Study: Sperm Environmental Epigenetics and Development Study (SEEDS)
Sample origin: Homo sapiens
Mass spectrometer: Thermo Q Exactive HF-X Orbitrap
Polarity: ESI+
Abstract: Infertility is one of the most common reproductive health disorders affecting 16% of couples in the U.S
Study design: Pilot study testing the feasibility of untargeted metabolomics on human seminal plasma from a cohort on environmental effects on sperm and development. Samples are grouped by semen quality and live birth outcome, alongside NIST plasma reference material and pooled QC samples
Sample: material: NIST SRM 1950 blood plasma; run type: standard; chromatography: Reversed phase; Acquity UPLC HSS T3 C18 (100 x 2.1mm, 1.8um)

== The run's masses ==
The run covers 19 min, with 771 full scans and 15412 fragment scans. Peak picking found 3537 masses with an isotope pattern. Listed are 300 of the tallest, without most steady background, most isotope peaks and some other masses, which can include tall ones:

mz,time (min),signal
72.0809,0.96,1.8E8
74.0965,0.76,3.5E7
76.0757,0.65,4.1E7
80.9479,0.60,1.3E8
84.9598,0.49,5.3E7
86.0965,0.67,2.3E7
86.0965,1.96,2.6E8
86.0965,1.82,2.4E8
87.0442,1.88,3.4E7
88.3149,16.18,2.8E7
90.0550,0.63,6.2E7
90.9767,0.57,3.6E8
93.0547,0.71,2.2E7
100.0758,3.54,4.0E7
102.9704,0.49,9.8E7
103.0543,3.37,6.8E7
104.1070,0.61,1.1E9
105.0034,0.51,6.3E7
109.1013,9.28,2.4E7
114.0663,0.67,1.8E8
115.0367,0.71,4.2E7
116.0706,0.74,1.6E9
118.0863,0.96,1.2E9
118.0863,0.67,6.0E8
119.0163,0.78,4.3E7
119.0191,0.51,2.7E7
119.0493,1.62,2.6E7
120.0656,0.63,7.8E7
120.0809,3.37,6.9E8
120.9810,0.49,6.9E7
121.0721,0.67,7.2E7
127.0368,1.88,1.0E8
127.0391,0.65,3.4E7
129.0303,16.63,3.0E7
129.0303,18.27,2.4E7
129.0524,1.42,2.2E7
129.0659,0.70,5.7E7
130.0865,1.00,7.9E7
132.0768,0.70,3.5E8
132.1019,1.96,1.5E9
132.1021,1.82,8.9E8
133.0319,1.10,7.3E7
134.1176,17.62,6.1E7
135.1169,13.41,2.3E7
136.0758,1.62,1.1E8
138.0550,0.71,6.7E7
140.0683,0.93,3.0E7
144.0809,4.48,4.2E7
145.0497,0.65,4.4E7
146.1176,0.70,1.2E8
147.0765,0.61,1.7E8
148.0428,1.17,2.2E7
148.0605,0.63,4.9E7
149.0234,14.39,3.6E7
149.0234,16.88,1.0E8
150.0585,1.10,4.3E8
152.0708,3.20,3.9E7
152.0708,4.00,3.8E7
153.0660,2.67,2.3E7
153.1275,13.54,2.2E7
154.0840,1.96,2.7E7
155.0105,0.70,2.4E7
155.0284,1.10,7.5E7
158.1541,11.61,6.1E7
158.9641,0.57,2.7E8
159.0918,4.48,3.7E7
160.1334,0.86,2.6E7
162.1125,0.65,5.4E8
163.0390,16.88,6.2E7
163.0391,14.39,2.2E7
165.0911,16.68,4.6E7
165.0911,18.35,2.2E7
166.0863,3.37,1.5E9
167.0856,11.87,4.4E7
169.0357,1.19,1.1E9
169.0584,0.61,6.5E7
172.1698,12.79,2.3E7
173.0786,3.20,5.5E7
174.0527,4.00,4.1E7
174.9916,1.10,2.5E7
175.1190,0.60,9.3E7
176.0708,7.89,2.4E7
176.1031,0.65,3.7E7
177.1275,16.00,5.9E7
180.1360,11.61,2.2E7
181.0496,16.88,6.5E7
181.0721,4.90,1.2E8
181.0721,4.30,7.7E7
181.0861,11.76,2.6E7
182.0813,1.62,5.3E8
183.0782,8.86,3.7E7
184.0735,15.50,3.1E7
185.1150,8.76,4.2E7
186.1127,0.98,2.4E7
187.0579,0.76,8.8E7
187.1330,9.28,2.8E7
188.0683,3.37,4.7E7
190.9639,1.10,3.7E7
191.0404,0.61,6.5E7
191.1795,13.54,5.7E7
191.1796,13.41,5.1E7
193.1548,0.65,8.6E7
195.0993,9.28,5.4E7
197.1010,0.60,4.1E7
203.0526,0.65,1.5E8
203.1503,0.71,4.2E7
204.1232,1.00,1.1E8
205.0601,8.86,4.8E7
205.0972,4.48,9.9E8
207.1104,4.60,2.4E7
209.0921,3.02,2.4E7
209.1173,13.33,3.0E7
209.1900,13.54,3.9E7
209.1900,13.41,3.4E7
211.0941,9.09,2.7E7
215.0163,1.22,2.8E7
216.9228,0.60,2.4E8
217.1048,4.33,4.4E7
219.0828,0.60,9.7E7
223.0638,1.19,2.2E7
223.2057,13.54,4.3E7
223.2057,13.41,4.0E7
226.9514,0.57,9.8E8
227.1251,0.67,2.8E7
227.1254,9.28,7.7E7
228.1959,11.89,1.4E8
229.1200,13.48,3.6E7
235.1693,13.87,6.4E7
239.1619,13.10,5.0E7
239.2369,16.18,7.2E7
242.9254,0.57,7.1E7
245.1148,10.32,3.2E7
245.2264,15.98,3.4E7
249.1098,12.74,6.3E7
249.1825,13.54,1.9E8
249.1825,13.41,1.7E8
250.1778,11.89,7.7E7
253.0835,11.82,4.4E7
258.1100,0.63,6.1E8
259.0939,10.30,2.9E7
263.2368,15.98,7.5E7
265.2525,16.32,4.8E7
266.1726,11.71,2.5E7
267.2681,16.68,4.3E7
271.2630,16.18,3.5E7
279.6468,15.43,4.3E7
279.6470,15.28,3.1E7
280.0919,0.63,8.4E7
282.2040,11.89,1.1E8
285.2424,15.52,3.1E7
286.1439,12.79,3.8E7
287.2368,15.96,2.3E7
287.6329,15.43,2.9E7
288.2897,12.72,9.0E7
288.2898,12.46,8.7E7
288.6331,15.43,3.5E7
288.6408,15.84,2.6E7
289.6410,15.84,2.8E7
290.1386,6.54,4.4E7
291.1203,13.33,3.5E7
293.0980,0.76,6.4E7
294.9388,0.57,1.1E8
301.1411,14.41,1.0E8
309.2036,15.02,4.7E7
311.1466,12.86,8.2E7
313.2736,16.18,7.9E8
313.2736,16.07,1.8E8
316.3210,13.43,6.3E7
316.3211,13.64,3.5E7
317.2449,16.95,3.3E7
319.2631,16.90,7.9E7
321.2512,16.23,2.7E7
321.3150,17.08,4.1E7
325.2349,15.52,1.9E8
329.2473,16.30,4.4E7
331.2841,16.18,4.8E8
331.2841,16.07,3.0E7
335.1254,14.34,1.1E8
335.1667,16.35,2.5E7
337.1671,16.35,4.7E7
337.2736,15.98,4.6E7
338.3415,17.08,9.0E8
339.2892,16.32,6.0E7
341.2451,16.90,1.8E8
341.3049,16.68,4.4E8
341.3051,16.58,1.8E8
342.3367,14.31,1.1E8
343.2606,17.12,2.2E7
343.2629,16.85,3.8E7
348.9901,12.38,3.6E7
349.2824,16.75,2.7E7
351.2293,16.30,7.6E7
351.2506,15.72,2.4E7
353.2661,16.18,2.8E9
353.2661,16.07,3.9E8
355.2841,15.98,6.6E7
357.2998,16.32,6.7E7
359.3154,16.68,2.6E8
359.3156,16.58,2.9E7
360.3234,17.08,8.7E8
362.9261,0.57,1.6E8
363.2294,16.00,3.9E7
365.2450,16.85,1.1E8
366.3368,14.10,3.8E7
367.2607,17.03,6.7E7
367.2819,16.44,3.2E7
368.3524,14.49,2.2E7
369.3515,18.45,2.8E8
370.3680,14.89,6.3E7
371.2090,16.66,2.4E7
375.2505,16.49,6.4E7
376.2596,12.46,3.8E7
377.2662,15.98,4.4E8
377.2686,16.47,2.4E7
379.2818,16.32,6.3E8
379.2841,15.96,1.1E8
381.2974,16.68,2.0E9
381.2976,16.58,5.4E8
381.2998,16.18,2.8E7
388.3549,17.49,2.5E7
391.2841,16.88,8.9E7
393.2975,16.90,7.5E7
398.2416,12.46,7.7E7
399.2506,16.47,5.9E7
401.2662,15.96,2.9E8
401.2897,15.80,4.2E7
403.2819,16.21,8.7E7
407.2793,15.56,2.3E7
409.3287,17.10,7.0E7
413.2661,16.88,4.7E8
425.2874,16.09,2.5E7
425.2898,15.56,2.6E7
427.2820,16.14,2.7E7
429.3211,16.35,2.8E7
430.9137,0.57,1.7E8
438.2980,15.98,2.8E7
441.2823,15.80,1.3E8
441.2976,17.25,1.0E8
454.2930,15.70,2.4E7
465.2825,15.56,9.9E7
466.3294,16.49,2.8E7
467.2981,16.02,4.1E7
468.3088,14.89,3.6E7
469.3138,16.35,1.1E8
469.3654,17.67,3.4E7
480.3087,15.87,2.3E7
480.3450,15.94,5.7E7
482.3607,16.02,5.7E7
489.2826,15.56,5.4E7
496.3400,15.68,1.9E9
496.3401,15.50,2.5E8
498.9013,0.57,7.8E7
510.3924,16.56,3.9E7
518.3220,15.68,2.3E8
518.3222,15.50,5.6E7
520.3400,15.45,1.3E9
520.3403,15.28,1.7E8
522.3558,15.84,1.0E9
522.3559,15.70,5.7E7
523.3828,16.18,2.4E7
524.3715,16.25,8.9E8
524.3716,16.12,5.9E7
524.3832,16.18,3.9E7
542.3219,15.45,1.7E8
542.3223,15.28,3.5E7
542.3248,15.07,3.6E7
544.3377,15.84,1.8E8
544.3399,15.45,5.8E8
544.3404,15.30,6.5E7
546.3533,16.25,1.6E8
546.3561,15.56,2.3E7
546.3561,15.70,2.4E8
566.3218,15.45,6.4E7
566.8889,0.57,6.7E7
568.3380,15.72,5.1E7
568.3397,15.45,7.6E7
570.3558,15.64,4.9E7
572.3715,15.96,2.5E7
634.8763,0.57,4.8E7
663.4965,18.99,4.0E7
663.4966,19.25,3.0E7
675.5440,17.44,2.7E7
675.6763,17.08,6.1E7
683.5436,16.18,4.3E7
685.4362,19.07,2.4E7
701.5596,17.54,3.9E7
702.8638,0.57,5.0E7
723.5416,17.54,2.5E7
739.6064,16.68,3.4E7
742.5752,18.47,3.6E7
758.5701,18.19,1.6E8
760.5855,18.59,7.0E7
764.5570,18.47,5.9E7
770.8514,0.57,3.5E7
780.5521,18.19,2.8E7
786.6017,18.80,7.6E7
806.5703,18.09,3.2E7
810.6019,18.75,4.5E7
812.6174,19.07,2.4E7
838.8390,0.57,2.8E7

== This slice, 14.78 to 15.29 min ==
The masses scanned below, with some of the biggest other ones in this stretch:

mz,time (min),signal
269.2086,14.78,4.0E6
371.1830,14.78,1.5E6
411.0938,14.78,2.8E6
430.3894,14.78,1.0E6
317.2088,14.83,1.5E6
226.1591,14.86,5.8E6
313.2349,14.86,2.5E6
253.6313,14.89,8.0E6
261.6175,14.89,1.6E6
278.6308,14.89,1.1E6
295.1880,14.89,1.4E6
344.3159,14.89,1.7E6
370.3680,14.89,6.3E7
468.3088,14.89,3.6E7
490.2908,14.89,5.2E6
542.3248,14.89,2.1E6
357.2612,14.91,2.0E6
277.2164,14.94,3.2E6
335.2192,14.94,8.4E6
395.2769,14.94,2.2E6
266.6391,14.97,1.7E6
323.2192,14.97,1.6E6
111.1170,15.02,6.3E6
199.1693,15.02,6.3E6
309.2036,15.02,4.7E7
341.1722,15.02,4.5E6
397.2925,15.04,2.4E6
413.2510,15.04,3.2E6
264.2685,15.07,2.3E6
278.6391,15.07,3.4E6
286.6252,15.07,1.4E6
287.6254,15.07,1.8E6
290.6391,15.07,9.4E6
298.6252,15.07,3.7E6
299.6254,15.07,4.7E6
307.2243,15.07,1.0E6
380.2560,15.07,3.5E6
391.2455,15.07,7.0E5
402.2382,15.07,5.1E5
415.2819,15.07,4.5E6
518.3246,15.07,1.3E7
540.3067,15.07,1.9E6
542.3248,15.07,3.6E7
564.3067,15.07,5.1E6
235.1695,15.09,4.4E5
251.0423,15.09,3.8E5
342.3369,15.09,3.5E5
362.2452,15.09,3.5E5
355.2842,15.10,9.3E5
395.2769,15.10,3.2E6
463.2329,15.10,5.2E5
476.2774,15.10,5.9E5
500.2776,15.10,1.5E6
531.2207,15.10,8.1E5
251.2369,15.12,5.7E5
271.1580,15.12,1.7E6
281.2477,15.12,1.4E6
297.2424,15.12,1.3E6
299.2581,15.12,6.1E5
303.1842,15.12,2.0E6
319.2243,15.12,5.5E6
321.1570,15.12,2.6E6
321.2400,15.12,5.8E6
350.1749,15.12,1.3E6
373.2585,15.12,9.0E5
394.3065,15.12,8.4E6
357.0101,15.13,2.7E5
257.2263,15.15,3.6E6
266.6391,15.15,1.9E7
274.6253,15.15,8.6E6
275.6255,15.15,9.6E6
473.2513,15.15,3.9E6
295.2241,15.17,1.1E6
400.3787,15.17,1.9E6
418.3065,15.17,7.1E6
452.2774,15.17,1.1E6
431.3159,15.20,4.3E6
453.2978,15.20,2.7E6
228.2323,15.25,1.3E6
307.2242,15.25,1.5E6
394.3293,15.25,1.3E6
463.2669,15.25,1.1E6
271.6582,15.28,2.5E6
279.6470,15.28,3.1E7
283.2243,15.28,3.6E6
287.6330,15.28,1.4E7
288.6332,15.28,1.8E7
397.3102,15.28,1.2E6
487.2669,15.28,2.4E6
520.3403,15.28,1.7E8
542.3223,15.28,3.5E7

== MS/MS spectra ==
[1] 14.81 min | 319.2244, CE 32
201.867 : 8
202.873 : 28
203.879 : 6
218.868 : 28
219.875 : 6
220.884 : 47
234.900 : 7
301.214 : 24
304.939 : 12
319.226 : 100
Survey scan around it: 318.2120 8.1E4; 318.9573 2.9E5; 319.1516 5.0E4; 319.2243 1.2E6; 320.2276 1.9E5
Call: Best ion formula, uncertain: C18H32NaO3+. Another ion of the same compound would help confirm this.

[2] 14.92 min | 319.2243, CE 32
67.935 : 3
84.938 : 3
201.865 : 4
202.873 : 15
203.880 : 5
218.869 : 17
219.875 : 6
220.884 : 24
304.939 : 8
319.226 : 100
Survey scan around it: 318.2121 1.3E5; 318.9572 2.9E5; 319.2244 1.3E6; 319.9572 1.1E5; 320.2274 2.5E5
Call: Best ion formula, uncertain: C18H32NaO3+. Another ion of the same compound would help confirm this.

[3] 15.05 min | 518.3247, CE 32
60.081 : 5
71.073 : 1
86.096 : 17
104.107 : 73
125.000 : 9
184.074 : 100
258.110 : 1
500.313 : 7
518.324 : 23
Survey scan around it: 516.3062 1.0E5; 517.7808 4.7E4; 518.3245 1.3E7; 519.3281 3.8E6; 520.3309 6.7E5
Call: Lipid: LPC 18:3 (C26H48NO7P, [M+H]+).
Peak formulas, by exact mass:
  518.324: precursor
  500.313: C26H47NO6P+
  184.074: C5H15NO4P+
  125.000: C2H6O4P+
  104.107: C5H14NO+
  86.096: C5H12N+
  60.081: C3H10N+

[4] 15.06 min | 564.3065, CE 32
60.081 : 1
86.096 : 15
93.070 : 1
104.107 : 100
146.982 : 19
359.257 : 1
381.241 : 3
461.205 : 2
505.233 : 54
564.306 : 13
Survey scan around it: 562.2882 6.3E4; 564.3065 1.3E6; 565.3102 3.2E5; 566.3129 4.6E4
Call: A weak lead: LPC 20:5, C28H48NO7P, [M+Na]+. Estimated probability 0.51.
Peak formulas, by exact mass:
  564.306: precursor
  505.233: C25H39NaO7P+
  146.982: C2H5NaO4P+
  104.107: C5H14NO+
  86.096: C5H12N+

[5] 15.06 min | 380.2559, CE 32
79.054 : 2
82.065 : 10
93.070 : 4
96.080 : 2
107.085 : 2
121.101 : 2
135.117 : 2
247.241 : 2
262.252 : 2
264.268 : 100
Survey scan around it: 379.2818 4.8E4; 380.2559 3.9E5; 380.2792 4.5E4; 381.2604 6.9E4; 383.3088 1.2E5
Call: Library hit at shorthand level: SPBP 18:1;O2 | C18H38NO5P | [M+H]+. The places of the oxygens and of any double bond are not determined. Belongs to sphingoid base phosphate.
Peak formulas, by exact mass:
  135.117: C10H15+
  121.101: C9H13+
  107.085: C8H11+
  96.080: C6H10N+
  93.070: C7H9+
  82.065: C5H8N+
  79.054: C6H7+

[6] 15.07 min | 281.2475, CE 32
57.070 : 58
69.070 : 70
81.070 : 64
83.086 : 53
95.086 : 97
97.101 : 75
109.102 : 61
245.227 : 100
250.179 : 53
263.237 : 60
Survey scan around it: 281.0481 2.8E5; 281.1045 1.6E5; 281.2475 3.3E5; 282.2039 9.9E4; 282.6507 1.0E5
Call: Precursor loses H2O to 263.237, 2 H2O to 245.227. Fragments with one fitting formula: 109.102 C8H13+, 97.101 C7H13+, 95.086 C7H11+, 83.086 C6H11+, 81.070 C6H9+, 69.070 C5H9+, 57.070 C4H9+. The spectrum may be mixed.

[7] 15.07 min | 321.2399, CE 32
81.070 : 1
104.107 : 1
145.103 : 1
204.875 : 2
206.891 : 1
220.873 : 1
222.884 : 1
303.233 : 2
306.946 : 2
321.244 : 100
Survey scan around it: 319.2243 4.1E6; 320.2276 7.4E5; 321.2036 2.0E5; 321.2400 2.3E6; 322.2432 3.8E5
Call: Fragments with one fitting formula: 104.107 C5H14NO+, 81.070 C6H9+.

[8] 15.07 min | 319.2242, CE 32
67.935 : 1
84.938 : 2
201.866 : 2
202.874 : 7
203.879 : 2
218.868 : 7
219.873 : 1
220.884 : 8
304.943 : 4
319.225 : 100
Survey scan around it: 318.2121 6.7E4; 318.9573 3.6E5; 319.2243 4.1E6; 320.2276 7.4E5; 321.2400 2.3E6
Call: Ion formula C18H32NaO3+; adduct and structure open. Another ion of the same compound would help confirm this.

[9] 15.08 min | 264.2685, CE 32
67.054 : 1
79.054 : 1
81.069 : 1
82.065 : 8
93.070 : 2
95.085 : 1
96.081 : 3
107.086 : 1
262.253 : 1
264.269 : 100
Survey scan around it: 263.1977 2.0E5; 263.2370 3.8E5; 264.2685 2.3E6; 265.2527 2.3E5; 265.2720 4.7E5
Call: Ion formula C18H34N+; adduct and structure open. Estimated probability 0.96.
Peak formulas, by exact mass:
  264.269: precursor
  107.086: C8H11+
  96.081: C6H10N+
  95.085: C7H11+
  93.070: C7H9+
  82.065: C5H8N+
  81.069: C6H9+
  79.054: C6H7+
  67.054: C5H7+

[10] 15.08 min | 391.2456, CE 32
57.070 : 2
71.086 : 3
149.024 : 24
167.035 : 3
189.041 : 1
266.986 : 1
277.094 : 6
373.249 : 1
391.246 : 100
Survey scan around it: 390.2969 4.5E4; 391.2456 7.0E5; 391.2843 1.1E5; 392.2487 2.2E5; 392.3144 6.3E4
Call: Fragments with one fitting formula: 71.086 C5H11+, 57.070 C4H9+.

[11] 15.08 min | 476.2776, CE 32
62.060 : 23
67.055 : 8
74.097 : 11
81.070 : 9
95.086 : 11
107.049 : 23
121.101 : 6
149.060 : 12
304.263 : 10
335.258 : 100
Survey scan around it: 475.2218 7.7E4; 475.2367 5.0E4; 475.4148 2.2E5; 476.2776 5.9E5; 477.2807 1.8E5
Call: lysophosphatidylethanolamine; LPE 18:3; C23H42NO7P; [M+H]+.
Peak formulas, by exact mass:
  335.258: C21H35O3+
  304.263: C20H34NO+
  149.060: C9H9O2+
  121.101: C9H13+
  107.049: C7H7O+
  95.086: C7H11+
  81.070: C6H9+
  74.097: C4H12N+
  67.055: C5H7+
  62.060: C2H8NO+

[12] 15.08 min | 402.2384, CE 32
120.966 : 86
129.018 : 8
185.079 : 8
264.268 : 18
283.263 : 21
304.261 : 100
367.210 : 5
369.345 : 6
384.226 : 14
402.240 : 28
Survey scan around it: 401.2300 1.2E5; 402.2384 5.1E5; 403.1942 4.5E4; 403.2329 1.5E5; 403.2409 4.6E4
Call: Elutes with scan 5, and the two masses fit one molecule, C18H38NO5P, as [M+H]+ there and [M+Na]+ here. Probably SPBP 18:1;O2, C18H38NO5P, as [M+Na]+.

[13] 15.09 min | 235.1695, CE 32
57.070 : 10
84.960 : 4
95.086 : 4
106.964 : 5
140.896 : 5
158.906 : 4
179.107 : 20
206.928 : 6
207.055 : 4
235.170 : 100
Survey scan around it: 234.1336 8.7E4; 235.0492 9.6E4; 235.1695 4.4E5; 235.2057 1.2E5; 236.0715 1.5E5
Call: Ion formula C15H23O2+; adduct and structure open. The spectrum may be mixed.

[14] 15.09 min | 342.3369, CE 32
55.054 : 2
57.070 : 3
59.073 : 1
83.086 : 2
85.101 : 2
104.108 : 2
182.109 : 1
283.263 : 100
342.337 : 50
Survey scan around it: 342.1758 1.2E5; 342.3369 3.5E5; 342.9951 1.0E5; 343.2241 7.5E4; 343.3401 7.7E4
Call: [M]+ of C21H44NO2; a weak lead is hexadecanoylcholine, CCCCCCCCCCCCCCCC(=O)OCC[N+](C)(C)C or something close to it. Estimated probability 0.52. Likely class: Organonitrogen compounds.
Structure candidates for C21H44NO2 [M]+, most likely first:
  hexadecanoylcholine, CCCCCCCCCCCCCCCC(=O)OCC[N+](C)(C)C 41%
  none of these 59%
Peak formulas, by exact mass:
  342.337: precursor
  283.263: C18H35O2+

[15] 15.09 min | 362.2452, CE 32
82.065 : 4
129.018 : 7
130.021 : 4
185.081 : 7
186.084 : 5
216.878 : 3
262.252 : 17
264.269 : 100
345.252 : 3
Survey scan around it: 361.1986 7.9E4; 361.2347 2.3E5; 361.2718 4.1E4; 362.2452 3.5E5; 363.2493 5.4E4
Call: Probably SPBP 18:1;O2, C18H38NO5P, as [M+H-H2O]+. Estimated probability 0.80.
Peak formulas, by exact mass:
  264.269: C18H34N+
  82.065: C5H8N+

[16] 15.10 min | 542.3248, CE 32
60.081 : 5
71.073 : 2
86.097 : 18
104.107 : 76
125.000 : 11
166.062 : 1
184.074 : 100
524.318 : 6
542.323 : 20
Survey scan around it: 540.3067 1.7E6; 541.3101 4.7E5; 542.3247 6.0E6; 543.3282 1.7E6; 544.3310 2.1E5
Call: Comes out with scan 4, and the two masses fit one molecule, C28H48NO7P, as [M+Na]+ there and [M+H]+ here. Fragments are those of a lysophosphatidylcholine. Mass fits LPC 20:5, C28H48NO7P, as [M+H]+. The chain is known only by its carbons and double bonds.
Peak formulas, by exact mass:
  542.323: precursor
  184.074: C5H15NO4P+
  125.000: C2H6O4P+
  104.107: C5H14NO+
  86.097: C5H12N+
  60.081: C3H10N+

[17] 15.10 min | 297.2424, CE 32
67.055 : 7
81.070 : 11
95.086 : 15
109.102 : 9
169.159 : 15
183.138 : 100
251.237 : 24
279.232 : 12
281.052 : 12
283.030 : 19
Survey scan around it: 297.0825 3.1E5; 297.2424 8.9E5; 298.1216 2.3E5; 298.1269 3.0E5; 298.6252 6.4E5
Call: Ion formula C18H33O3+; adduct and structure open. Estimated probability 0.99.
Peak formulas, by exact mass:
  279.232: C18H31O2+
  251.237: C17H31O+
  183.138: C11H19O2+
  169.159: C11H21O+
  109.102: C8H13+
  95.086: C7H11+
  81.070: C6H9+
  67.055: C5H7+

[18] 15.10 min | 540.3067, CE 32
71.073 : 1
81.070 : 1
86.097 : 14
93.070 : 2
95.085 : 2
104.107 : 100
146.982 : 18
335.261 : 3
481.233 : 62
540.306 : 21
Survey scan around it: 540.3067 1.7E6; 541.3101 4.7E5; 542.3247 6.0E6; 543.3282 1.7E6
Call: Comes out with scan 3, and the two masses fit one molecule, C26H48NO7P, as [M+H]+ there and [M+Na]+ here. That would make the ion C26H48NNaO7P+.
Peak formulas, by exact mass:
  540.306: precursor
  481.233: C23H39NaO7P+
  146.982: C2H5NaO4P+
  104.107: C5H14NO+
  86.097: C5H12N+

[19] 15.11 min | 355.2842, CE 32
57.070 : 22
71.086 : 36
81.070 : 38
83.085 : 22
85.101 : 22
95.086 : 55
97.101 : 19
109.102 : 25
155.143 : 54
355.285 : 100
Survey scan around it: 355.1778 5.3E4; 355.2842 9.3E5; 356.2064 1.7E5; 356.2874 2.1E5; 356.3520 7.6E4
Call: Ion formula C21H39O4+; adduct and structure open. Estimated probability 1.00.
Peak formulas, by exact mass:
  355.285: precursor
  155.143: C10H19O+
  109.102: C8H13+
  97.101: C7H13+
  95.086: C7H11+
  85.101: C6H13+
  83.085: C6H11+
  81.070: C6H9+
  71.086: C5H11+
  57.070: C4H9+

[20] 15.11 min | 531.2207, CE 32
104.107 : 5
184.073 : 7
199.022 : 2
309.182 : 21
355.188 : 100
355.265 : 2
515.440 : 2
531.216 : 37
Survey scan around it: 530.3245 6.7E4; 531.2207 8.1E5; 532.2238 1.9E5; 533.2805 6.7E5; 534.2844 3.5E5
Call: Likely formula C26H36O10 ([M+Na]+, ion C26H36NaO10+). Estimated probability 0.87.
Peak formulas, by exact mass:
  531.216: precursor
  355.188: C20H28NaO4+
  309.182: C19H26NaO2+

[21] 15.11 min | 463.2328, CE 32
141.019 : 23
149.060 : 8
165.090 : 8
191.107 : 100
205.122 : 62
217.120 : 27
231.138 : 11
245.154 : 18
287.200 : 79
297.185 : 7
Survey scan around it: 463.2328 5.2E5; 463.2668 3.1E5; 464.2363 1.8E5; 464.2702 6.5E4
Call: Ion formula C25H35O8+; adduct and structure open. Estimated probability 0.98.
Peak formulas, by exact mass:
  297.185: C20H25O2+
  287.200: C19H27O2+
  245.154: C16H21O2+
  231.138: C15H19O2+
  205.122: C13H17O2+
  191.107: C12H15O2+
  149.060: C9H9O2+
  141.019: C6H5O4+

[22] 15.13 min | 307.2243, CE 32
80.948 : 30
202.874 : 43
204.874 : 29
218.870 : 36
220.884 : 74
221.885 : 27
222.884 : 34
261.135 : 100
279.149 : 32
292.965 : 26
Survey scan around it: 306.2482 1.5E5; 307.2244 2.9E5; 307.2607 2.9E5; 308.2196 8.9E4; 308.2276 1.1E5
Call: Best ion formula, uncertain: C17H32NaO3+. Another ion of the same compound would help confirm this. The spectrum may be mixed.

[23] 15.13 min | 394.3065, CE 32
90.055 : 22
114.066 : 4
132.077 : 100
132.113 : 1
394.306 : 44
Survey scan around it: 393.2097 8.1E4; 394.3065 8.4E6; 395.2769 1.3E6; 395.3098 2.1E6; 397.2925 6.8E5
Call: Likely formula C22H39N3O3 ([M+H]+, ion C22H40N3O3+). Estimated probability 0.96.
Peak formulas, by exact mass:
  394.306: precursor
  132.077: C4H10N3O2+
  90.055: C3H8NO2+

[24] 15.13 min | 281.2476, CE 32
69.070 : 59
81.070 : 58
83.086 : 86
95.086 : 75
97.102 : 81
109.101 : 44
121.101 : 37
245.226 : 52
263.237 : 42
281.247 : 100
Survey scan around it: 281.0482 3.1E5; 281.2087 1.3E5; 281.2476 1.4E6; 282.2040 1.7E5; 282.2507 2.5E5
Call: Ion formula C18H33O2+; adduct and structure open. Estimated probability 1.00. Likely class: Fatty Acyls.
Peak formulas, by exact mass:
  281.247: precursor
  263.237: C18H31O+
  245.226: C18H29+
  121.101: C9H13+
  109.101: C8H13+
  97.102: C7H13+
  95.086: C7H11+
  83.086: C6H11+
  81.070: C6H9+
  69.070: C5H9+

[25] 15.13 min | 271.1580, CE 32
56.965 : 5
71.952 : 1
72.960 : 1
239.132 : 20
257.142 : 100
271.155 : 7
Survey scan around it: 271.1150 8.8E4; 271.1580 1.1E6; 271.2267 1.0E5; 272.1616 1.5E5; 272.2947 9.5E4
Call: Reads as calcium adduct ion (CaC13H27O3+). Estimated probability 0.82.

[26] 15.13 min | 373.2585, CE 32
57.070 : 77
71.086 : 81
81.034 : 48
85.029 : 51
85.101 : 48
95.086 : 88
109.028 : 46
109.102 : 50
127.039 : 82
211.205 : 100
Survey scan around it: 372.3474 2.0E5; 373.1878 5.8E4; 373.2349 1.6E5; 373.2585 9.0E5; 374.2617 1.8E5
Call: Ion formula C20H37O6+; adduct and structure open. Estimated probability 0.99.
Structure candidates for C20H38O7 [M+H-H2O]+, most likely first:
  CCCCCCCCCCCCCC(=O)OCC1OC(O)C(O)C(O)C1O 5%
  CCCCCCCCCCCCCC(=O)OCC(O)C(O)C(O)C(O)C=O 5%
  none of these 90%
Peak formulas, by exact mass:
  211.205: C14H27O+
  127.039: C6H7O3+
  109.102: C8H13+
  109.028: C6H5O2+
  95.086: C7H11+
  85.101: C6H13+
  85.029: C4H5O2+
  81.034: C5H5O+
  71.086: C5H11+
  57.070: C4H9+

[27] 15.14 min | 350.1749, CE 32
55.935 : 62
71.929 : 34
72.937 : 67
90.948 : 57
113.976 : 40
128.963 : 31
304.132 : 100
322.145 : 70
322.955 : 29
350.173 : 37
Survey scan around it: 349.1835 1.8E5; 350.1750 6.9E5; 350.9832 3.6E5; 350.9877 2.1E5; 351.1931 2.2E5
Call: Reads as iron adduct ion (FeC15H34O5+). Estimated probability 0.83.

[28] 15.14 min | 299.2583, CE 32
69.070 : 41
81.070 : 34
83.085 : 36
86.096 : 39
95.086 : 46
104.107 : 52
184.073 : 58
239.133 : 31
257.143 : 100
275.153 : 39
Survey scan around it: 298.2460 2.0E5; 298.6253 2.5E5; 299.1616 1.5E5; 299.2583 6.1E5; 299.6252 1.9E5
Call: Fragments with one fitting formula: 95.086 C7H11+, 86.096 C5H12N+, 83.085 C6H11+, 81.070 C6H9+, 69.070 C5H9+. The spectrum may be mixed.

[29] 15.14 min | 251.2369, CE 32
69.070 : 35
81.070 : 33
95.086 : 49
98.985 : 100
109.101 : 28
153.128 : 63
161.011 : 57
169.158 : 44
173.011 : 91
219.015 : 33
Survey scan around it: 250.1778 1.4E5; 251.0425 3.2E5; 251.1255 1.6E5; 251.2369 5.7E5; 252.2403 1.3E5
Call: Fragments with one fitting formula: 153.128 C10H17O+, 109.101 C8H13+, 95.086 C7H11+, 81.070 C6H9+, 69.070 C5H9+. The spectrum may be mixed.

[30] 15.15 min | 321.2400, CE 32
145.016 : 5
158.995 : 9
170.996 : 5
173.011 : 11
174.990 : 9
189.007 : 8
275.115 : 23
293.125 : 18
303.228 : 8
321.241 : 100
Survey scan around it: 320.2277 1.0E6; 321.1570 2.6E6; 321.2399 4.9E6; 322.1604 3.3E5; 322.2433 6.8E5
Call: Best ion formula, uncertain: C18H34NaO3+. Another ion of the same compound would help confirm this.

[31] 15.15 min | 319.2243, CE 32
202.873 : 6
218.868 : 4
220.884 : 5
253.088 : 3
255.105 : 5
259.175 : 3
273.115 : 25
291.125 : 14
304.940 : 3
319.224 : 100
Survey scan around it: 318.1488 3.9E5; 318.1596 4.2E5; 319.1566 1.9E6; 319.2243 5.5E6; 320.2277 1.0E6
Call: Best ion formula, uncertain: C18H32NaO3+. Another ion of the same compound would help confirm this.

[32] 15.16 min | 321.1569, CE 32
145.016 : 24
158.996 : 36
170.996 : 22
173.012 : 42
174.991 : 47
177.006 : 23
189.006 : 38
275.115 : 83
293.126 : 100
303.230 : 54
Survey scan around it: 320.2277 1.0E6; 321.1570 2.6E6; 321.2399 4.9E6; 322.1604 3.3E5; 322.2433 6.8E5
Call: Precursor loses C2H4 to 293.126, C2H6O to 275.115. The spectrum may be mixed.

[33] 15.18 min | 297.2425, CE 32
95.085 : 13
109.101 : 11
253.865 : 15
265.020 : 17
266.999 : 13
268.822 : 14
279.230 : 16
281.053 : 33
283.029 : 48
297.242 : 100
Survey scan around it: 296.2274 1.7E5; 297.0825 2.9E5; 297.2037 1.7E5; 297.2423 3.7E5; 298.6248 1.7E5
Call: Best ion formula, uncertain: C18H33O3+. The spectrum may be mixed.

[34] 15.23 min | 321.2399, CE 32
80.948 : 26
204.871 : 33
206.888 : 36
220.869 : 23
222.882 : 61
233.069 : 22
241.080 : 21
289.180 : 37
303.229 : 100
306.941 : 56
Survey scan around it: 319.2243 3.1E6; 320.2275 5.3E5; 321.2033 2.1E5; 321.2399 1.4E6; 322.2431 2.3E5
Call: Precursor loses H2O to 303.229.

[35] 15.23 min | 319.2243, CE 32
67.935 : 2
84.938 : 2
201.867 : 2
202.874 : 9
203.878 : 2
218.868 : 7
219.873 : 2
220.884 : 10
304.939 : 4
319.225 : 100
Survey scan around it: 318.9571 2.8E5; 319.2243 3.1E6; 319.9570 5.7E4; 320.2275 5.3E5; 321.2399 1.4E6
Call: Best ion formula, uncertain: C18H32NaO3+. Another ion of the same compound would help confirm this.

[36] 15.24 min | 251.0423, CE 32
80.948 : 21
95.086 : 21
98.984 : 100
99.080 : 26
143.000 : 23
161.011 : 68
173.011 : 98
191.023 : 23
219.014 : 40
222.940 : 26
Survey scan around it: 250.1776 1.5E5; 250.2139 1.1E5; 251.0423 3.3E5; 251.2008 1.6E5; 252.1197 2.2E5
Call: Likely metal adduct ion. Estimated probability 0.53. The spectrum may be mixed.

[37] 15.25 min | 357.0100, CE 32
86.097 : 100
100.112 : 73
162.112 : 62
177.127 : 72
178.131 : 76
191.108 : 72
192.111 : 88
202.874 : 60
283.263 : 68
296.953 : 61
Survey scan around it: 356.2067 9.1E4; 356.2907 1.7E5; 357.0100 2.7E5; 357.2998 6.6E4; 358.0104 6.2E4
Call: Likely inorganic or metal-containing ion. A better scan would help confirm this. Estimated probability 0.78.

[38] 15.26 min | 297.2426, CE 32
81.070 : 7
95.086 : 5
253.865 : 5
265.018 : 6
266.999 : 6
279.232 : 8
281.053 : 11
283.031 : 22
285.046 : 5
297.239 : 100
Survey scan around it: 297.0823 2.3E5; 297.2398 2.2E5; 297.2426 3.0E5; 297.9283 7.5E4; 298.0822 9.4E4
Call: Precursor loses H2O to 279.232. Fragments with one fitting formula: 95.086 C7H11+, 81.070 C6H9+. The spectrum may be mixed.

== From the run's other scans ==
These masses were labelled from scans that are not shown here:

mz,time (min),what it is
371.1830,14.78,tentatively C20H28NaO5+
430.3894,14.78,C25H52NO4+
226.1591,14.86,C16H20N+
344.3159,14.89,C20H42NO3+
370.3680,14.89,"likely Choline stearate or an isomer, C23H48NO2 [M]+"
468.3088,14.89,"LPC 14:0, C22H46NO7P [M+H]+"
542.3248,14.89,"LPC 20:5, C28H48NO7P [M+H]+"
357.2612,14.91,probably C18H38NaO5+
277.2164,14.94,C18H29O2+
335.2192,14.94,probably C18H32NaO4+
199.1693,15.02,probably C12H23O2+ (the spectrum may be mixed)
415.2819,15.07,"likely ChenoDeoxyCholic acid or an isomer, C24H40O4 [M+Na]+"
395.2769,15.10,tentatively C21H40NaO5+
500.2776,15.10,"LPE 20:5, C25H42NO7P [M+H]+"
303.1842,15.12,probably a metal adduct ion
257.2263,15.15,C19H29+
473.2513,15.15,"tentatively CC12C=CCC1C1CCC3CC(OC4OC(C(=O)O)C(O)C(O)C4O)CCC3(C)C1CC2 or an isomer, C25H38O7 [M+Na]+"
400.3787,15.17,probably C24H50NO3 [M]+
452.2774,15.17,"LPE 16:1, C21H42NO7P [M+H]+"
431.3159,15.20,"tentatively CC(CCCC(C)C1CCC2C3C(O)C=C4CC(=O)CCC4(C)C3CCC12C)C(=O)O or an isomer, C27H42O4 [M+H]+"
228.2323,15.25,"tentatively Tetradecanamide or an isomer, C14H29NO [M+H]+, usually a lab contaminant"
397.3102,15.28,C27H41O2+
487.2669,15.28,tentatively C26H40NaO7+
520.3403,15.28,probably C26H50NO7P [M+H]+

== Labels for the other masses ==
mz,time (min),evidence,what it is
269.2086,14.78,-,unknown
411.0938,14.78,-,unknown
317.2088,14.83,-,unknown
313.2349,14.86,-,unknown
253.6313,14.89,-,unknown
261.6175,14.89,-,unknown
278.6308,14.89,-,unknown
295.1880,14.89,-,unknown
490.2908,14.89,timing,probably [M+Na]+ of the molecule that gives 468.3088 (LPC 14:0)
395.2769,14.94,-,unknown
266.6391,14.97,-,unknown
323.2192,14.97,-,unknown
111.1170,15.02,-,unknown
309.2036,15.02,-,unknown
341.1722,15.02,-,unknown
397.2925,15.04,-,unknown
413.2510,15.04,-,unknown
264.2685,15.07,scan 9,C18H34N+
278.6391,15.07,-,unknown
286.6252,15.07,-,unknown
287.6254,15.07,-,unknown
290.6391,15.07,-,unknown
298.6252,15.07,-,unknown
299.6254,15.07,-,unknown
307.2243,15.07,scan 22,tentatively C17H32NaO3+ (the spectrum may be mixed)
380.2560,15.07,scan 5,"putatively SPBP 18:1;O2, C18H38NO5P [M+H]+"
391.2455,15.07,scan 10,unknown
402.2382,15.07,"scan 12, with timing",probably [M+Na]+ of the molecule that gives 380.2560 (putatively SPBP 18:1;O2)
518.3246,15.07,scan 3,"LPC 18:3, C26H48NO7P [M+H]+"
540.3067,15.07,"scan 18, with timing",probably [M+Na]+ of the molecule that gives 518.3246 (LPC 18:3)
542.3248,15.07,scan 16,"LPC 20:5, C28H48NO7P [M+H]+"
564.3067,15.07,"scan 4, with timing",probably [M+Na]+ of the molecule that gives 542.3248 (LPC 20:5)
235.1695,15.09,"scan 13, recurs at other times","probably C15H23O2+ (the spectrum may be mixed) (perhaps background, or a peak's tail)"
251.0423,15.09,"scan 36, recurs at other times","probably a metal adduct ion (perhaps background, or a peak's tail)"
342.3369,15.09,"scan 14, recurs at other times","tentatively hexadecanoylcholine or an isomer, C21H44NO2 [M]+ (perhaps background, or a peak's tail)"
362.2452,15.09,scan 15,"likely SPBP 18:1;O2, C18H38NO5P [M+H-H2O]+"
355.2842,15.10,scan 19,C21H39O4+
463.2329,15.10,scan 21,C25H35O8+
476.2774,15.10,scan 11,"LPE 18:3, C23H42NO7P [M+H]+"
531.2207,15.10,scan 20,probably C26H36O10 [M+Na]+
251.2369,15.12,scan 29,unknown
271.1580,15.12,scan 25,probably a calcium adduct ion
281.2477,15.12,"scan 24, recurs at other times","C18H33O2+ (perhaps background, or a peak's tail)"
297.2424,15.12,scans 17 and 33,C18H33O3+
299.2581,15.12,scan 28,unknown
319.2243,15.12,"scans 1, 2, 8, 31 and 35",tentatively C18H32NaO3+
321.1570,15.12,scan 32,unknown
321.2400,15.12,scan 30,tentatively C18H34NaO3+
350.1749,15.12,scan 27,probably an iron adduct ion
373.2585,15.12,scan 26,C20H37O6+
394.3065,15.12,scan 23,probably C22H39N3O3 [M+H]+
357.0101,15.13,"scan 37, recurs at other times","probably an inorganic or metal-containing ion (perhaps background, or a peak's tail)"
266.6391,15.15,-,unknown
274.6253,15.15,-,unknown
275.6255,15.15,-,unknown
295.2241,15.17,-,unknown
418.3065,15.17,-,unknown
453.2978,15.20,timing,probably [M+Na]+ of the molecule that gives 431.3159 (C27H42O4)
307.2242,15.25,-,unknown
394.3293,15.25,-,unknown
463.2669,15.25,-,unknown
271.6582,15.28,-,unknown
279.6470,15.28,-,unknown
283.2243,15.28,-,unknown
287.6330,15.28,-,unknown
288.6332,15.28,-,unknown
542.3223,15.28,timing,probably [M+Na]+ of the molecule that gives 520.3403 (C26H50NO7P)

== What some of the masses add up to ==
- At 14.89 min, 2 masses probably come from one molecule, LPC 14:0 (C22H46NO7P): 468.3088 [M+H]+ and 490.2908 [M+Na]+.
- At 15.07 min, 2 masses probably come from one molecule, LPC 20:5 (C28H48NO7P): 542.3248 [M+H]+ and 564.3067 [M+Na]+.
- At 15.07 min, 2 masses probably come from one molecule, LPC 18:3 (C26H48NO7P): 518.3246 [M+H]+ and 540.3067 [M+Na]+.
- At 15.07 min, 2 masses probably come from one molecule, putatively SPBP 18:1;O2 (C18H38NO5P): 380.2560 [M+H]+ and 402.2382 [M+Na]+.
- At 15.20 min, 2 masses probably come from one molecule, tentatively CC(CCCC(C)C1CCC2C3C(O)C=C4CC(=O)CCC4(C)C3CCC12C)C(=O)O or an isomer (C27H42O4): 431.3159 [M+H]+ and 453.2978 [M+Na]+.
- At 15.28 min, 2 masses probably come from one molecule, C26H50NO7P: 520.3403 [M+H]+ and 542.3223 [M+Na]+.